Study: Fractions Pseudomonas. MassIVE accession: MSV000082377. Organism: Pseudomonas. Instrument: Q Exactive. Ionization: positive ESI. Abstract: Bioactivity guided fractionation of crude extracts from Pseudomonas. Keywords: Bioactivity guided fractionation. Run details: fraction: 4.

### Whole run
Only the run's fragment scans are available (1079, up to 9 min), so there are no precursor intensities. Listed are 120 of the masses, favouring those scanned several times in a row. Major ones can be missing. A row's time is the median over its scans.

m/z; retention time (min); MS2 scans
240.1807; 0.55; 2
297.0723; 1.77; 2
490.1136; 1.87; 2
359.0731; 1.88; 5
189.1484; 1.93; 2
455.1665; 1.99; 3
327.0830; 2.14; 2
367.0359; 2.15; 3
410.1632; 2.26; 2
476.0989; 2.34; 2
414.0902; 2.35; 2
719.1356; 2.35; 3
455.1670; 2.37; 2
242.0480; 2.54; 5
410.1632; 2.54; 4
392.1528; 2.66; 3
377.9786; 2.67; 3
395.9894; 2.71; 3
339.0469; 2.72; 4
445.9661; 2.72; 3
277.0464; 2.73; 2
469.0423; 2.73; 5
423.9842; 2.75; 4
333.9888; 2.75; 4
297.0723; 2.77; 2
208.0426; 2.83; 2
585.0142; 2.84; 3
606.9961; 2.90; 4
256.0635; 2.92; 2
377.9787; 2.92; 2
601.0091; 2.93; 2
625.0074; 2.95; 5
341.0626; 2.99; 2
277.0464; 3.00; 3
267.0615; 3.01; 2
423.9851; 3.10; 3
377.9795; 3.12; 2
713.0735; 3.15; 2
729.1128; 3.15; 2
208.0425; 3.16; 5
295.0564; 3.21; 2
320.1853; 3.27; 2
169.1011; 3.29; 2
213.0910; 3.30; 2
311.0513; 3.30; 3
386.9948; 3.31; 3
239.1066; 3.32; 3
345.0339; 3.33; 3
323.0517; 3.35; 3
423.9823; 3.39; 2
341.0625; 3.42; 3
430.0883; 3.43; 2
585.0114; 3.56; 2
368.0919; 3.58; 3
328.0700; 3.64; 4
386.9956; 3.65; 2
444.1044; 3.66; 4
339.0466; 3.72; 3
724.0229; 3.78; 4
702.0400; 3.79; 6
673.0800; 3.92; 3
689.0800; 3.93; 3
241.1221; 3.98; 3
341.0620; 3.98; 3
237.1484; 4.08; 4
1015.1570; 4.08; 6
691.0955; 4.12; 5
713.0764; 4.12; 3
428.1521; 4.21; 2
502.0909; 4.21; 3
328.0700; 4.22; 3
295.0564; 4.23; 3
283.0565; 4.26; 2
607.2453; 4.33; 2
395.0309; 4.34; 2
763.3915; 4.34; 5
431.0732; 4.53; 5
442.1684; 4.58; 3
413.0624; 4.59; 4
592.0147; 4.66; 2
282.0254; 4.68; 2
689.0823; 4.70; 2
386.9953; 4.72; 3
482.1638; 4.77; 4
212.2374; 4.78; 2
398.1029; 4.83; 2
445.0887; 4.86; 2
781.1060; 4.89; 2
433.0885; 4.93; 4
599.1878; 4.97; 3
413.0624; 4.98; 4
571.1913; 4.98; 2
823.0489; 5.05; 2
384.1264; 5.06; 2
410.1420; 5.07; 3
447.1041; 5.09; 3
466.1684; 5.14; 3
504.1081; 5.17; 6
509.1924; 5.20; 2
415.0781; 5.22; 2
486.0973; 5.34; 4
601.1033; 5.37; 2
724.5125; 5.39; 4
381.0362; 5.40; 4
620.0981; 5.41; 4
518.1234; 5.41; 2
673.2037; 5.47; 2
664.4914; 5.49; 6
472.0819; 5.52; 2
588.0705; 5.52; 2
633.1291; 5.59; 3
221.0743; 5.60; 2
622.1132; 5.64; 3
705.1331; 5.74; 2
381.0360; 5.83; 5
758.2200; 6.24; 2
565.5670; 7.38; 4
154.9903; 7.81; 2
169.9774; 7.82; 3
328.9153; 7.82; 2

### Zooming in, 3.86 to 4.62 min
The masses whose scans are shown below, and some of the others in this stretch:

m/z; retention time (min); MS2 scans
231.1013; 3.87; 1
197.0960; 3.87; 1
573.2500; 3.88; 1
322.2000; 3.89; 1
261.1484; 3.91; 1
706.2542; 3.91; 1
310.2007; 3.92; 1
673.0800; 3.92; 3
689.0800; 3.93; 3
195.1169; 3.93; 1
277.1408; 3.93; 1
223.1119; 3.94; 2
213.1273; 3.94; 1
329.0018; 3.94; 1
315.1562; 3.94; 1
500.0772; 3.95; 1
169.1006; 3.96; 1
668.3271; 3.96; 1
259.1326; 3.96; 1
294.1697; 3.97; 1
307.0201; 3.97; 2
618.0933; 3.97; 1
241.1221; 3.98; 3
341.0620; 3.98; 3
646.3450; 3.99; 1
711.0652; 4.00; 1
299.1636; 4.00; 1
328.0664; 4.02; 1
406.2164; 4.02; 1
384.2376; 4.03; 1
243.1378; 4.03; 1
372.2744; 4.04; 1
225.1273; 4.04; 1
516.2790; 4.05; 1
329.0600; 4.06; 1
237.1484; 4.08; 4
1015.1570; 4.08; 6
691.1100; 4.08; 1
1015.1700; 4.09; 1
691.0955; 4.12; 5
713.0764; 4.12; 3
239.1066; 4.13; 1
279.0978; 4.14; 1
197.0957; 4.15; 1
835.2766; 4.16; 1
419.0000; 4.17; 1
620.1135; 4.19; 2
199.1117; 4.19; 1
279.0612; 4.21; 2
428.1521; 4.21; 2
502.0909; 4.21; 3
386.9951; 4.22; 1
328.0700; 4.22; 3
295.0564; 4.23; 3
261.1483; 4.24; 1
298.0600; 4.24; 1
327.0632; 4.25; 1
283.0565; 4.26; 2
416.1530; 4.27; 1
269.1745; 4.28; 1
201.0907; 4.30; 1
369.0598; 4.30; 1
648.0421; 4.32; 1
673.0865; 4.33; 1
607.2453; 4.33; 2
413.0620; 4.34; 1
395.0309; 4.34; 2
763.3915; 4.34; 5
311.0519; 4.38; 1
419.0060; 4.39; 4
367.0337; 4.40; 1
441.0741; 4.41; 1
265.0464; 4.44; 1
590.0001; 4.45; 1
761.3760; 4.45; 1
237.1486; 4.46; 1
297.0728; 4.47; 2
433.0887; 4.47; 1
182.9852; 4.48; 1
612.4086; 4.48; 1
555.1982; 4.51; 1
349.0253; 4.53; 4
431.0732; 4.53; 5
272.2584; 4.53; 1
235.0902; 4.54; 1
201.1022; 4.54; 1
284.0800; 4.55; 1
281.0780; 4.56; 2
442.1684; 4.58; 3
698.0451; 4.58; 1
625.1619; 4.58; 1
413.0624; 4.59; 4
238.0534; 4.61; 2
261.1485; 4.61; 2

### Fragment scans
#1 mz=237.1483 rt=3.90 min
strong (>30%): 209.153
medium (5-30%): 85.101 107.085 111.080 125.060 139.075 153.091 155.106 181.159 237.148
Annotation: Composition C14H21O3+; not identified further.
Annotated peaks: 237.148 = C14H21O3+ (precursor); 209.153 = C13H21O2+ (CO lost); 181.159 = C12H21O+ (C2O2 lost); 155.106 = C9H15O2+ (C5H6O lost); 153.091 = C9H13O2+ (C5H8O lost); 139.075 = C8H11O2+ (C6H10O lost); 125.060 = C7H9O2+; 111.080 = C7H11O+; 107.085 = C8H11+; 85.101 = C6H13+

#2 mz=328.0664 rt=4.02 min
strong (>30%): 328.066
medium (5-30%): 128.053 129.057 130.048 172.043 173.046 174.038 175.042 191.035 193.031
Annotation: No annotation.

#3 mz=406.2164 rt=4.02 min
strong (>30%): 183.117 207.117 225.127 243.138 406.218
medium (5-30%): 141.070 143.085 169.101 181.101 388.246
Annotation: By mass alone: 169.101 C13H13+, 143.085 C11H11+, 141.070 C11H9+. Candidate ion formulas, none certain: C21H32N3O3S+ 0.16.

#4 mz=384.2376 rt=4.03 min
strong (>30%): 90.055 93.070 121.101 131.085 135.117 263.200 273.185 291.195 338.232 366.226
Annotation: Composition C20H34NO6+; not identified further.
Annotated peaks: 366.226 = C20H32NO5+ (H2O lost); 338.232 = C19H32NO4+ (CH2O2 lost); 291.195 = C18H27O3+ (C2H7NO3 lost); 273.185 = C18H25O2+; 263.200 = C17H27O2+; 135.117 = C10H15+; 131.085 = C10H11+; 121.101 = C9H13+; 93.070 = C7H9+; 90.055 = C3H8NO2+

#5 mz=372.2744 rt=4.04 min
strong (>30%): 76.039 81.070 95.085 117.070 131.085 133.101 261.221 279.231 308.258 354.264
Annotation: Ion C20H38NO5+, likely [M+H]+ of C20H37NO5; structure open. Likely class: Carboxylic acids and derivatives.
Annotated peaks: 354.264 = C20H36NO4+ (H2O lost); 308.258 = C19H34NO2+ (CH2O2 + H2O lost); 279.231 = C18H31O2+ (C2H7NO3 lost); 261.221 = C18H29O+; 133.101 = C10H13+; 131.085 = C10H11+; 117.070 = C9H9+; 95.085 = C7H11+; 81.070 = C6H9+; 76.039 = C2H6NO2+

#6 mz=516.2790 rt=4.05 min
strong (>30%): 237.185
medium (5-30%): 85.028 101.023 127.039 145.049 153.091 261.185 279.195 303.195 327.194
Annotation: Ion C25H42NO10+, likely [M+NH4]+ of C25H38O10; structure open.
Annotated peaks: 303.195 = C19H27O3+; 279.195 = C17H27O3+; 261.185 = C17H25O2+; 237.185 = C15H25O2+; 153.091 = C9H13O2+; 145.049 = C6H9O4+; 127.039 = C6H7O3+; 101.023 = C4H5O3+; 85.028 = C4H5O2+

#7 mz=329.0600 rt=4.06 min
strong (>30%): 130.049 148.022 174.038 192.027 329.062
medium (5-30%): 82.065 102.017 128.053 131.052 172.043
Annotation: By mass alone: 82.065 C5H8N+.

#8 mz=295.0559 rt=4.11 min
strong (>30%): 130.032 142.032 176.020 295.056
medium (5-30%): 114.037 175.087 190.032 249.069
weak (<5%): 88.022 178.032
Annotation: Ion C13H15N2O2S2+, likely [M+H]+ of C13H14N2O2S2; structure open.
Annotated peaks: 295.056 = C13H15N2O2S2+ (precursor); 249.069 = C12H13N2O2S+ (CH2S lost); 190.032 = C10H8NOS+; 178.032 = C9H8NOS+; 176.020 = C6H10NOS2+; 175.087 = C10H11N2O+; 142.032 = C6H8NOS+; 130.032 = C5H8NOS+; 114.037 = C5H8NS+; 88.022 = C3H6NS+
Structure candidates for C13H14N2O2S2 [M+H]+, most likely first: CN1C(=O)CSC1C1CSC(c2ccccc2O)=N1 (in silico) (0.19); none of these (0.81)

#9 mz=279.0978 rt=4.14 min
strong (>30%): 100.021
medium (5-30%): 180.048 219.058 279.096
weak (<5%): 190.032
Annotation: Composition C16H16NaO3+; not identified further. This ion alone may not settle the call. Some main peaks are unassigned, so the spectrum may be mixed.

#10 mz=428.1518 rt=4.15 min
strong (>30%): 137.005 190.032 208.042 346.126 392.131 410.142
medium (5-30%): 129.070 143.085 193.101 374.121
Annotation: Ion C23H26NO5S+, likely [M+H]+ of C23H25NO5S; structure open.
Annotated peaks: 410.142 = C23H24NO4S+ (H2O lost); 392.131 = C23H22NO3S+ (2 H2O lost); 374.121 = C23H20NO2S+ (3 H2O lost); 346.126 = C22H20NOS+; 208.042 = C10H10NO2S+; 193.101 = C15H13+; 190.032 = C10H8NOS+; 143.085 = C11H11+; 137.005 = C7H5OS+; 129.070 = C10H9+

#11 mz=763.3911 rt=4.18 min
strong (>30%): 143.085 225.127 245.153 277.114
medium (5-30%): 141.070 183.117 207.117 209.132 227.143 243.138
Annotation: By mass alone: 143.085 C11H11+, 141.070 C11H9+.

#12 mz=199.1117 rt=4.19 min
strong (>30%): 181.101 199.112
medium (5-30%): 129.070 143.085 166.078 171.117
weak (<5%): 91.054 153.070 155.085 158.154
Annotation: Composition C14H15O+; not identified further.
Annotated peaks: 199.112 = C14H15O+ (precursor); 181.101 = C14H13+ (H2O lost); 171.117 = C13H15+ (CO lost); 166.078 = C13H10+•; 155.085 = C12H11+ (C2H4O lost); 153.070 = C12H9+ (C2H6O lost); 143.085 = C11H11+ (C3H4O lost); 129.070 = C10H9+ (C4H6O lost); 91.054 = C7H7+

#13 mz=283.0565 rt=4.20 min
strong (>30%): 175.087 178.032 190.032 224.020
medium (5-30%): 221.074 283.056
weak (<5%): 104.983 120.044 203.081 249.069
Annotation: Ion C12H15N2O2S2+, likely [M+H]+ of C12H14N2O2S2; structure open. Likely class: Carboxylic acids and derivatives.
Annotated peaks: 283.056 = C12H15N2O2S2+ (precursor); 224.020 = C10H10NOS2+ (C2H5NO lost); 221.074 = C11H13N2OS+ (CH2OS lost); 203.081 = C11H11N2O2+ (CH4S2 lost); 190.032 = C10H8NOS+ (C2H7NOS lost); 178.032 = C9H8NOS+; 175.087 = C10H11N2O+

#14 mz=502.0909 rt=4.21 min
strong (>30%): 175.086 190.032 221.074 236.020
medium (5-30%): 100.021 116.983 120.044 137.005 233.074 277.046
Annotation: Candidate ion formulas, none certain: C22H20N3O9S+ 0.16.

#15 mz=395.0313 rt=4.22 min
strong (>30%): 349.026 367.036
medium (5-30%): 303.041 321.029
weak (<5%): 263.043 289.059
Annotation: Mass differences fit CO to 367.036, CH2O2 to 349.026. Candidate ion formulas, none certain: C13H16ClN2O8S+ 0.24.

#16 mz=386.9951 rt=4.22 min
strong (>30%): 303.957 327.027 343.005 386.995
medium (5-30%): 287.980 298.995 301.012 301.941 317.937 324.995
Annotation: Mass differences fit CO2 to 343.005. Candidate ion formulas, none certain: C13H11N2O8S2+ 0.78. If right, neutral C13H10N2O8S2, [M+H]+. If C13H11N2O8S2+: assigned product ions: 343.005 C12H11N2O6S2+, 327.027 C12H11N2O7S+, 324.995 C12H9N2O5S2+, 303.957 C9H6NO7S2+, 301.012 C10H9N2O7S+, 298.995 C10H7N2O7S+, 287.980 C9H6NO8S+.

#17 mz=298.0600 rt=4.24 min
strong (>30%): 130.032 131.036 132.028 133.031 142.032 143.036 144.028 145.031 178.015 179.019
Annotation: Unknown.

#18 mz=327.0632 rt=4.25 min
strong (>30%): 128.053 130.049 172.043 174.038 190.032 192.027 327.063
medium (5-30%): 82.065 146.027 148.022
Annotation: By mass alone: 82.065 C5H8N+.

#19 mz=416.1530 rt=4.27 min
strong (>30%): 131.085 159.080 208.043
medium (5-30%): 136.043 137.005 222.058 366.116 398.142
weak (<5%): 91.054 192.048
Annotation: The ion is best explained as C22H26NO5S+.
Annotated peaks: 398.142 = C22H24NO4S+ (H2O lost); 366.116 = C21H20NO3S+; 222.058 = C11H12NO2S+; 208.043 = C10H10NO2S+; 192.048 = C10H10NOS+; 159.080 = C11H11O+; 137.005 = C7H5OS+; 136.043 = C4H10NO2S+; 131.085 = C10H11+; 91.054 = C7H7+

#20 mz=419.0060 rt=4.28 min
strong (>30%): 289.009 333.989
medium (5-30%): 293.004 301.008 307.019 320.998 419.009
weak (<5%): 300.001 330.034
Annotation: Probably not a sample metabolite as such: iron adduct ion, FeC17H15O9+.

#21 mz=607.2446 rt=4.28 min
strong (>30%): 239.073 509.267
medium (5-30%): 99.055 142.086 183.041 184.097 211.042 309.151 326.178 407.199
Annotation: Mass differences fit H3PO4 to 509.267. By mass alone: 142.086 C7H12NO2+, 99.055 C4H7N2O+.

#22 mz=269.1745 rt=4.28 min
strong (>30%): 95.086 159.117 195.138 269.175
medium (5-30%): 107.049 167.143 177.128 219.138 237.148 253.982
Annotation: Composition C15H25O4+; not identified further.
Annotated peaks: 269.175 = C15H25O4+ (precursor); 237.148 = C14H21O3+ (CH4O lost); 219.138 = C14H19O2+; 195.138 = C12H19O2+ (C3H6O2 lost); 177.128 = C12H17O+ (C3H8O3 lost); 167.143 = C11H19O+; 159.117 = C12H15+; 107.049 = C7H7O+; 95.086 = C7H11+

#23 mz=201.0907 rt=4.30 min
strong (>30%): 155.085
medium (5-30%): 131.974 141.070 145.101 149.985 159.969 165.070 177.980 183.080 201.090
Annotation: Composition C13H13O2+; not identified further.
Annotated peaks: 201.090 = C13H13O2+ (precursor); 183.080 = C13H11O+ (H2O lost); 165.070 = C13H9+ (2 H2O lost); 155.085 = C12H11+ (CH2O2 lost); 145.101 = C11H13+ (C2O2 lost); 141.070 = C11H9+ (C2H4O2 lost)

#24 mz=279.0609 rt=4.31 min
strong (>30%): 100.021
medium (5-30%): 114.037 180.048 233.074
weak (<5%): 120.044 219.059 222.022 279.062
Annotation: Tentative composition C13H15N2OS2+.
Annotated peaks: 279.062 = C13H15N2OS2+ (precursor); 233.074 = C12H13N2OS+ (CH2S lost); 219.059 = C11H11N2OS+ (C2H4S lost); 180.048 = C9H10NOS+ (C4H5NS lost); 114.037 = C5H8NS+; 100.021 = C4H6NS+

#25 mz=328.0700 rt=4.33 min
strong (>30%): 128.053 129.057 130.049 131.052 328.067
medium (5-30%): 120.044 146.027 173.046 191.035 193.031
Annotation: Unassigned.

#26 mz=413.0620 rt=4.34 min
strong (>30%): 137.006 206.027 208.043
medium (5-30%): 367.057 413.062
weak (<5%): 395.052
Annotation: Probably not a sample metabolite as such: iron adduct ion, FeC12H23NO11+.

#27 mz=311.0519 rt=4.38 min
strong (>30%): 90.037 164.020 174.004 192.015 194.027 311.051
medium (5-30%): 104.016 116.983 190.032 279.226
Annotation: Ion C13H15N2O3S2+, likely [M+H]+ of C13H14N2O3S2; structure open.
Annotated peaks: 311.051 = C13H15N2O3S2+ (precursor); 194.027 = C9H8NO2S+; 192.015 = C6H10NO2S2+; 190.032 = C10H8NOS+; 174.004 = C6H8NOS2+; 164.020 = C5H10NOS2+; 116.983 = C4H5S2+; 104.016 = C3H6NOS+; 90.037 = C3H8NS+

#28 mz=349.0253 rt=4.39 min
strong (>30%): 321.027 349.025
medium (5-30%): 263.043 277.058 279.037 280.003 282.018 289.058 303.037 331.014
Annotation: Mass differences fit H2O to 331.014.

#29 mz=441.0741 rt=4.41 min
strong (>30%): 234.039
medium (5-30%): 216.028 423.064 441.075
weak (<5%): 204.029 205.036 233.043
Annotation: Mass differences fit H2O to 423.064. Candidate ion formulas, none certain: C15H18N2NaO12+ 0.67; C21H17N2O7S+ 0.21. If right, neutral C15H18N2O12, [M+Na]+. If C15H18N2NaO12+: assigned ions: 423.064 C15H16N2NaO11+, 234.039 C11H8NO5+, 216.028 C11H6NO4+.

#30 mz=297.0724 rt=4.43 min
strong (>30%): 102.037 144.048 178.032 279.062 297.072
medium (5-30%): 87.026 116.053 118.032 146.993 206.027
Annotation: Ion C13H17N2O2S2+, likely [M+H]+ of C13H16N2O2S2; structure open.
Annotated peaks: 297.072 = C13H17N2O2S2+ (precursor); 279.062 = C13H15N2OS2+ (H2O lost); 206.027 = C10H8NO2S+ (C3H9NS lost); 178.032 = C9H8NOS+; 146.993 = C5H7OS2+; 144.048 = C6H10NOS+; 118.032 = C4H8NOS+; 116.053 = C5H10NS+; 102.037 = C4H8NS+; 87.026 = C4H7S+

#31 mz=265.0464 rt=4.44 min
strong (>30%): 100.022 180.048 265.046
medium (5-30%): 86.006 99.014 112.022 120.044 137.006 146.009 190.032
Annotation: Ion C12H13N2OS2+, likely [M+H]+ of C12H12N2OS2; structure open. Likely class: Phenols.
Annotated peaks: 265.046 = C12H13N2OS2+ (precursor); 190.032 = C10H8NOS+ (C2H5NS lost); 180.048 = C9H10NOS+ (C3H3NS lost); 146.009 = C5H8NS2+; 137.006 = C7H5OS+; 120.044 = C7H6NO+; 112.022 = C5H6NS+; 100.022 = C4H6NS+; 86.006 = C3H4NS+
Structure candidates for C12H12N2OS2 [M+H]+, most likely first: Oc1ccccc1C1=NC(C2N=CCS2)CS1 (in silico) (0.15); none of these (0.85)

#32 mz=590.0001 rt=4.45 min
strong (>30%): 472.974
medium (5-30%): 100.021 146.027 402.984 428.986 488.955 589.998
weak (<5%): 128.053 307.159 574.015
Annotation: Reads as inorganic or metal-containing ion.

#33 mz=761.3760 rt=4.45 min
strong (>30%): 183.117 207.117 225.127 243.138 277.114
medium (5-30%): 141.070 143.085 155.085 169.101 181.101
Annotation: By mass alone: 169.101 C13H13+, 155.085 C12H11+, 143.085 C11H11+, 141.070 C11H9+.

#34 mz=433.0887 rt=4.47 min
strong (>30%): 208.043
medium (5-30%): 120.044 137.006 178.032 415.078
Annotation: Ion C20H21N2O5S2+, likely [M+H]+ of C20H20N2O5S2; structure open. Likely class: Phenols.
Annotated peaks: 415.078 = C20H19N2O4S2+ (H2O lost); 208.043 = C10H10NO2S+; 178.032 = C9H8NOS+; 137.006 = C7H5OS+; 120.044 = C7H6NO+

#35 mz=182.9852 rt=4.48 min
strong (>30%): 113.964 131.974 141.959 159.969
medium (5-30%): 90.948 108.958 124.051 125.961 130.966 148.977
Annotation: Reads as inorganic or metal-containing ion.

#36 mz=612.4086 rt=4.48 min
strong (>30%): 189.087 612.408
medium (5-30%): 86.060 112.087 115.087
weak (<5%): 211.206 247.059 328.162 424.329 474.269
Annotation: By mass alone: 115.087 C5H11N2O+, 112.087 C5H10N3+, 86.060 C4H8NO+.

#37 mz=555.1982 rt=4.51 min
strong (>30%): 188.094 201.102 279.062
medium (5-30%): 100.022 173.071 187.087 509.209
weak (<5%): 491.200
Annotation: Tentative composition C29H27N6O6+.
Annotated peaks: 201.102 = C12H13N2O+; 188.094 = C11H12N2O+•; 187.087 = C11H11N2O+; 173.071 = C10H9N2O+
Structure candidates for C29H26N6O6 [M+H]+, most likely first: Cc1c(C(c2ccc([N+](=O)[O-])cc2[N+](=O)[O-])c2c(C)n(C)n(-c3ccccc3)c2=O)c(=O)n(-c2ccccc2)n1C (0.35); none of these (0.65)

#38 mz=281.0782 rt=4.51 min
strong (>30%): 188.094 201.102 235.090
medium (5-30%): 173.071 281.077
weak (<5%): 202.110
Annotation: Candidate ion formulas, none certain: C13H17N2OS2+ 0.39.

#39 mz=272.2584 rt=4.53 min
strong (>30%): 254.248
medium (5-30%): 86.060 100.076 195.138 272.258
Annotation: Ion C16H34NO2+, likely [M+H]+ of C16H33NO2; structure open.
Annotated peaks: 272.258 = C16H34NO2+ (precursor); 254.248 = C16H32NO+ (H2O lost); 100.076 = C5H10NO+; 86.060 = C4H8NO+
Structure candidates for C16H33NO2 [M+H]+, most likely first: CCCCCCCCCCCCN1CCOC(O)C1 (in silico) (0.11); none of these (0.89)

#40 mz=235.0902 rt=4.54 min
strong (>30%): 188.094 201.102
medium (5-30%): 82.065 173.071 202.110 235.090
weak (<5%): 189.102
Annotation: Tentative composition C12H15N2OS+.
Annotated peaks: 235.090 = C12H15N2OS+ (precursor); 201.102 = C12H13N2O+ (H2S lost); 188.094 = C11H12N2O+•; 173.071 = C10H9N2O+ (C2H6S lost); 82.065 = C5H8N+

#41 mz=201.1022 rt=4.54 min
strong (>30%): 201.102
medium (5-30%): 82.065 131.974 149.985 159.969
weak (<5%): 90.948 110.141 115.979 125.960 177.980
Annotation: Tentative composition C12H13N2O+. Possibly formed in the source.

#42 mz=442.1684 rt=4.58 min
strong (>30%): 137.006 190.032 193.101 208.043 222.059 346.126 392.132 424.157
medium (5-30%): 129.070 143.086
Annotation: Ion C24H28NO5S+, likely [M+H]+ of C24H27NO5S; structure open.
Annotated peaks: 424.157 = C24H26NO4S+ (H2O lost); 392.132 = C23H22NO3S+; 346.126 = C22H20NOS+; 222.059 = C11H12NO2S+; 208.043 = C10H10NO2S+; 193.101 = C15H13+; 190.032 = C10H8NOS+; 143.086 = C11H11+; 137.006 = C7H5OS+; 129.070 = C10H9+

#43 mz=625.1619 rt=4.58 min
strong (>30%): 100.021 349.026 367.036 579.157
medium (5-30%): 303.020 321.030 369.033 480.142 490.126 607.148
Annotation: Mass differences fit CH2O2 to 579.157. Candidate ion formulas, none certain: C28H34ClN2O10S+ 0.13.

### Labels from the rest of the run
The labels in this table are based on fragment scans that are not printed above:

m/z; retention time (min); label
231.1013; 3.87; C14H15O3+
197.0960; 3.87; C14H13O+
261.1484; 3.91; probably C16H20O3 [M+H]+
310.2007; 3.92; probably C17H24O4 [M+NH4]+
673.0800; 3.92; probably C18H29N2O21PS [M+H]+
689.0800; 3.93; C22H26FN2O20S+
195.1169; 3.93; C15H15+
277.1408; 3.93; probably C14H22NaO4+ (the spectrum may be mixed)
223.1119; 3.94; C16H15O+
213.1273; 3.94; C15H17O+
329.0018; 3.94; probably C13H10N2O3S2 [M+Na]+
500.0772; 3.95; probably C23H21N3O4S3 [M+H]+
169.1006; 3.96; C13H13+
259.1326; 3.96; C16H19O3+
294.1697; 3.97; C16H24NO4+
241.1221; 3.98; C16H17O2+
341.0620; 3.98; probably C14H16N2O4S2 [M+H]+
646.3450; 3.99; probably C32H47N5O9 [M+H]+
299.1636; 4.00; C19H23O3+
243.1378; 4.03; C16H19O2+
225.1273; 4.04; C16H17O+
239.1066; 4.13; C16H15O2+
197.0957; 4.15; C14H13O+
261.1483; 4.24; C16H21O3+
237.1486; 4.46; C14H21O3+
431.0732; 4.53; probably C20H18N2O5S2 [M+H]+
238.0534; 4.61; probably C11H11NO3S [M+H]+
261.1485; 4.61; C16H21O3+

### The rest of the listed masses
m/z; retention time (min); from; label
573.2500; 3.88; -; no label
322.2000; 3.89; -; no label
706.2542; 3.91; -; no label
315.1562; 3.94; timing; probably [M+Na]+ of the molecule that gives 310.2007 (C17H24O4)
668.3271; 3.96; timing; probably [M+Na]+ of the molecule that gives 646.3450 (C32H47N5O9)
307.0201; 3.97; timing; probably [M+H]+ of the molecule that gives 329.0018 (C13H10N2O3S2)
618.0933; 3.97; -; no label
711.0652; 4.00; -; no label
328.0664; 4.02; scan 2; no label
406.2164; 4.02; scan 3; no label
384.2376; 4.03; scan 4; C20H34NO6+
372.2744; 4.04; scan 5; probably C20H37NO5 [M+H]+
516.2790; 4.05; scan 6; probably C25H38O10 [M+NH4]+
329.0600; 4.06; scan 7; no label
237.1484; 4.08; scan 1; C14H21O3+
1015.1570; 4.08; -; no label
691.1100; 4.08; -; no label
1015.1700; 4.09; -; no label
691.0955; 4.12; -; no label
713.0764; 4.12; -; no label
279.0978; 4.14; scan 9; probably C16H16NaO3+ (the spectrum may be mixed)
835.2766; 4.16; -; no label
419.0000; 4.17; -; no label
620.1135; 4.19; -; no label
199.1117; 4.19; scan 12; C14H15O+
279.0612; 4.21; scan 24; tentatively C13H15N2OS2+
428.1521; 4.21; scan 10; probably C23H25NO5S [M+H]+
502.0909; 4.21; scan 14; no label
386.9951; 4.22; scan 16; no label
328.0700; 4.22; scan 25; no label
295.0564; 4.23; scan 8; probably C13H14N2O2S2 [M+H]+
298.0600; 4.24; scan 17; no label
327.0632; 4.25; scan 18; no label
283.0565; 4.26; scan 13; probably C12H14N2O2S2 [M+H]+
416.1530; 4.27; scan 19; C22H26NO5S+
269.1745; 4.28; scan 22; C15H25O4+
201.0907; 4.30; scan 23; C13H13O2+
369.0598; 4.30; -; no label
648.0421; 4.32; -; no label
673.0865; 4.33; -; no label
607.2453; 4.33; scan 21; no label
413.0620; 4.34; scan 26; probably an iron adduct ion
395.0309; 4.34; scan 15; no label
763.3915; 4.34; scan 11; no label
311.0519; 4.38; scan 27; probably C13H14N2O3S2 [M+H]+
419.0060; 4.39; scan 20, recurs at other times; probably an iron adduct ion (perhaps background, or a peak's tail)
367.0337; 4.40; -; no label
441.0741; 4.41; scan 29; no label
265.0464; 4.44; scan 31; probably C12H12N2OS2 [M+H]+
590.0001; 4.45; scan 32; probably an inorganic or metal-containing ion
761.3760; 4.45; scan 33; no label
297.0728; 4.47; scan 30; probably C13H16N2O2S2 [M+H]+
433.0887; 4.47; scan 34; probably C20H20N2O5S2 [M+H]+
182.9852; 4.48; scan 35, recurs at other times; probably an inorganic or metal-containing ion (perhaps background, or a peak's tail)
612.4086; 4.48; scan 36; no label
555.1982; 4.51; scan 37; tentatively C29H27N6O6+
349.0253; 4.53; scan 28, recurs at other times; no label (perhaps background, or a peak's tail)
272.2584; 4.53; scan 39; probably C16H33NO2 [M+H]+
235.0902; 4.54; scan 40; tentatively C12H15N2OS+
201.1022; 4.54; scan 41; tentatively C12H13N2O+
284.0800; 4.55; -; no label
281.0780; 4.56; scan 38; no label
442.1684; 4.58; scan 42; probably C24H27NO5S [M+H]+
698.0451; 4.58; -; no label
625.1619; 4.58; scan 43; no label
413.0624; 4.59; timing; probably [M+H-H2O]+ of the molecule that gives 431.0732 (C20H18N2O5S2)

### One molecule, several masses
- At 3.92 min, 2 masses probably come from one molecule, C17H24O4: 310.2007 [M+NH4]+ and 315.1562 [M+Na]+.
- At 3.94 min, 2 masses probably come from one molecule, C13H10N2O3S2: 329.0018 [M+Na]+ and 307.0201 [M+H]+.
- At 3.99 min, 2 masses probably come from one molecule, C32H47N5O9: 646.3450 [M+H]+ and 668.3271 [M+Na]+.
- At 4.53 min, 2 masses probably come from one molecule, C20H18N2O5S2: 431.0732 [M+H]+ and 413.0624 [M+H-H2O]+.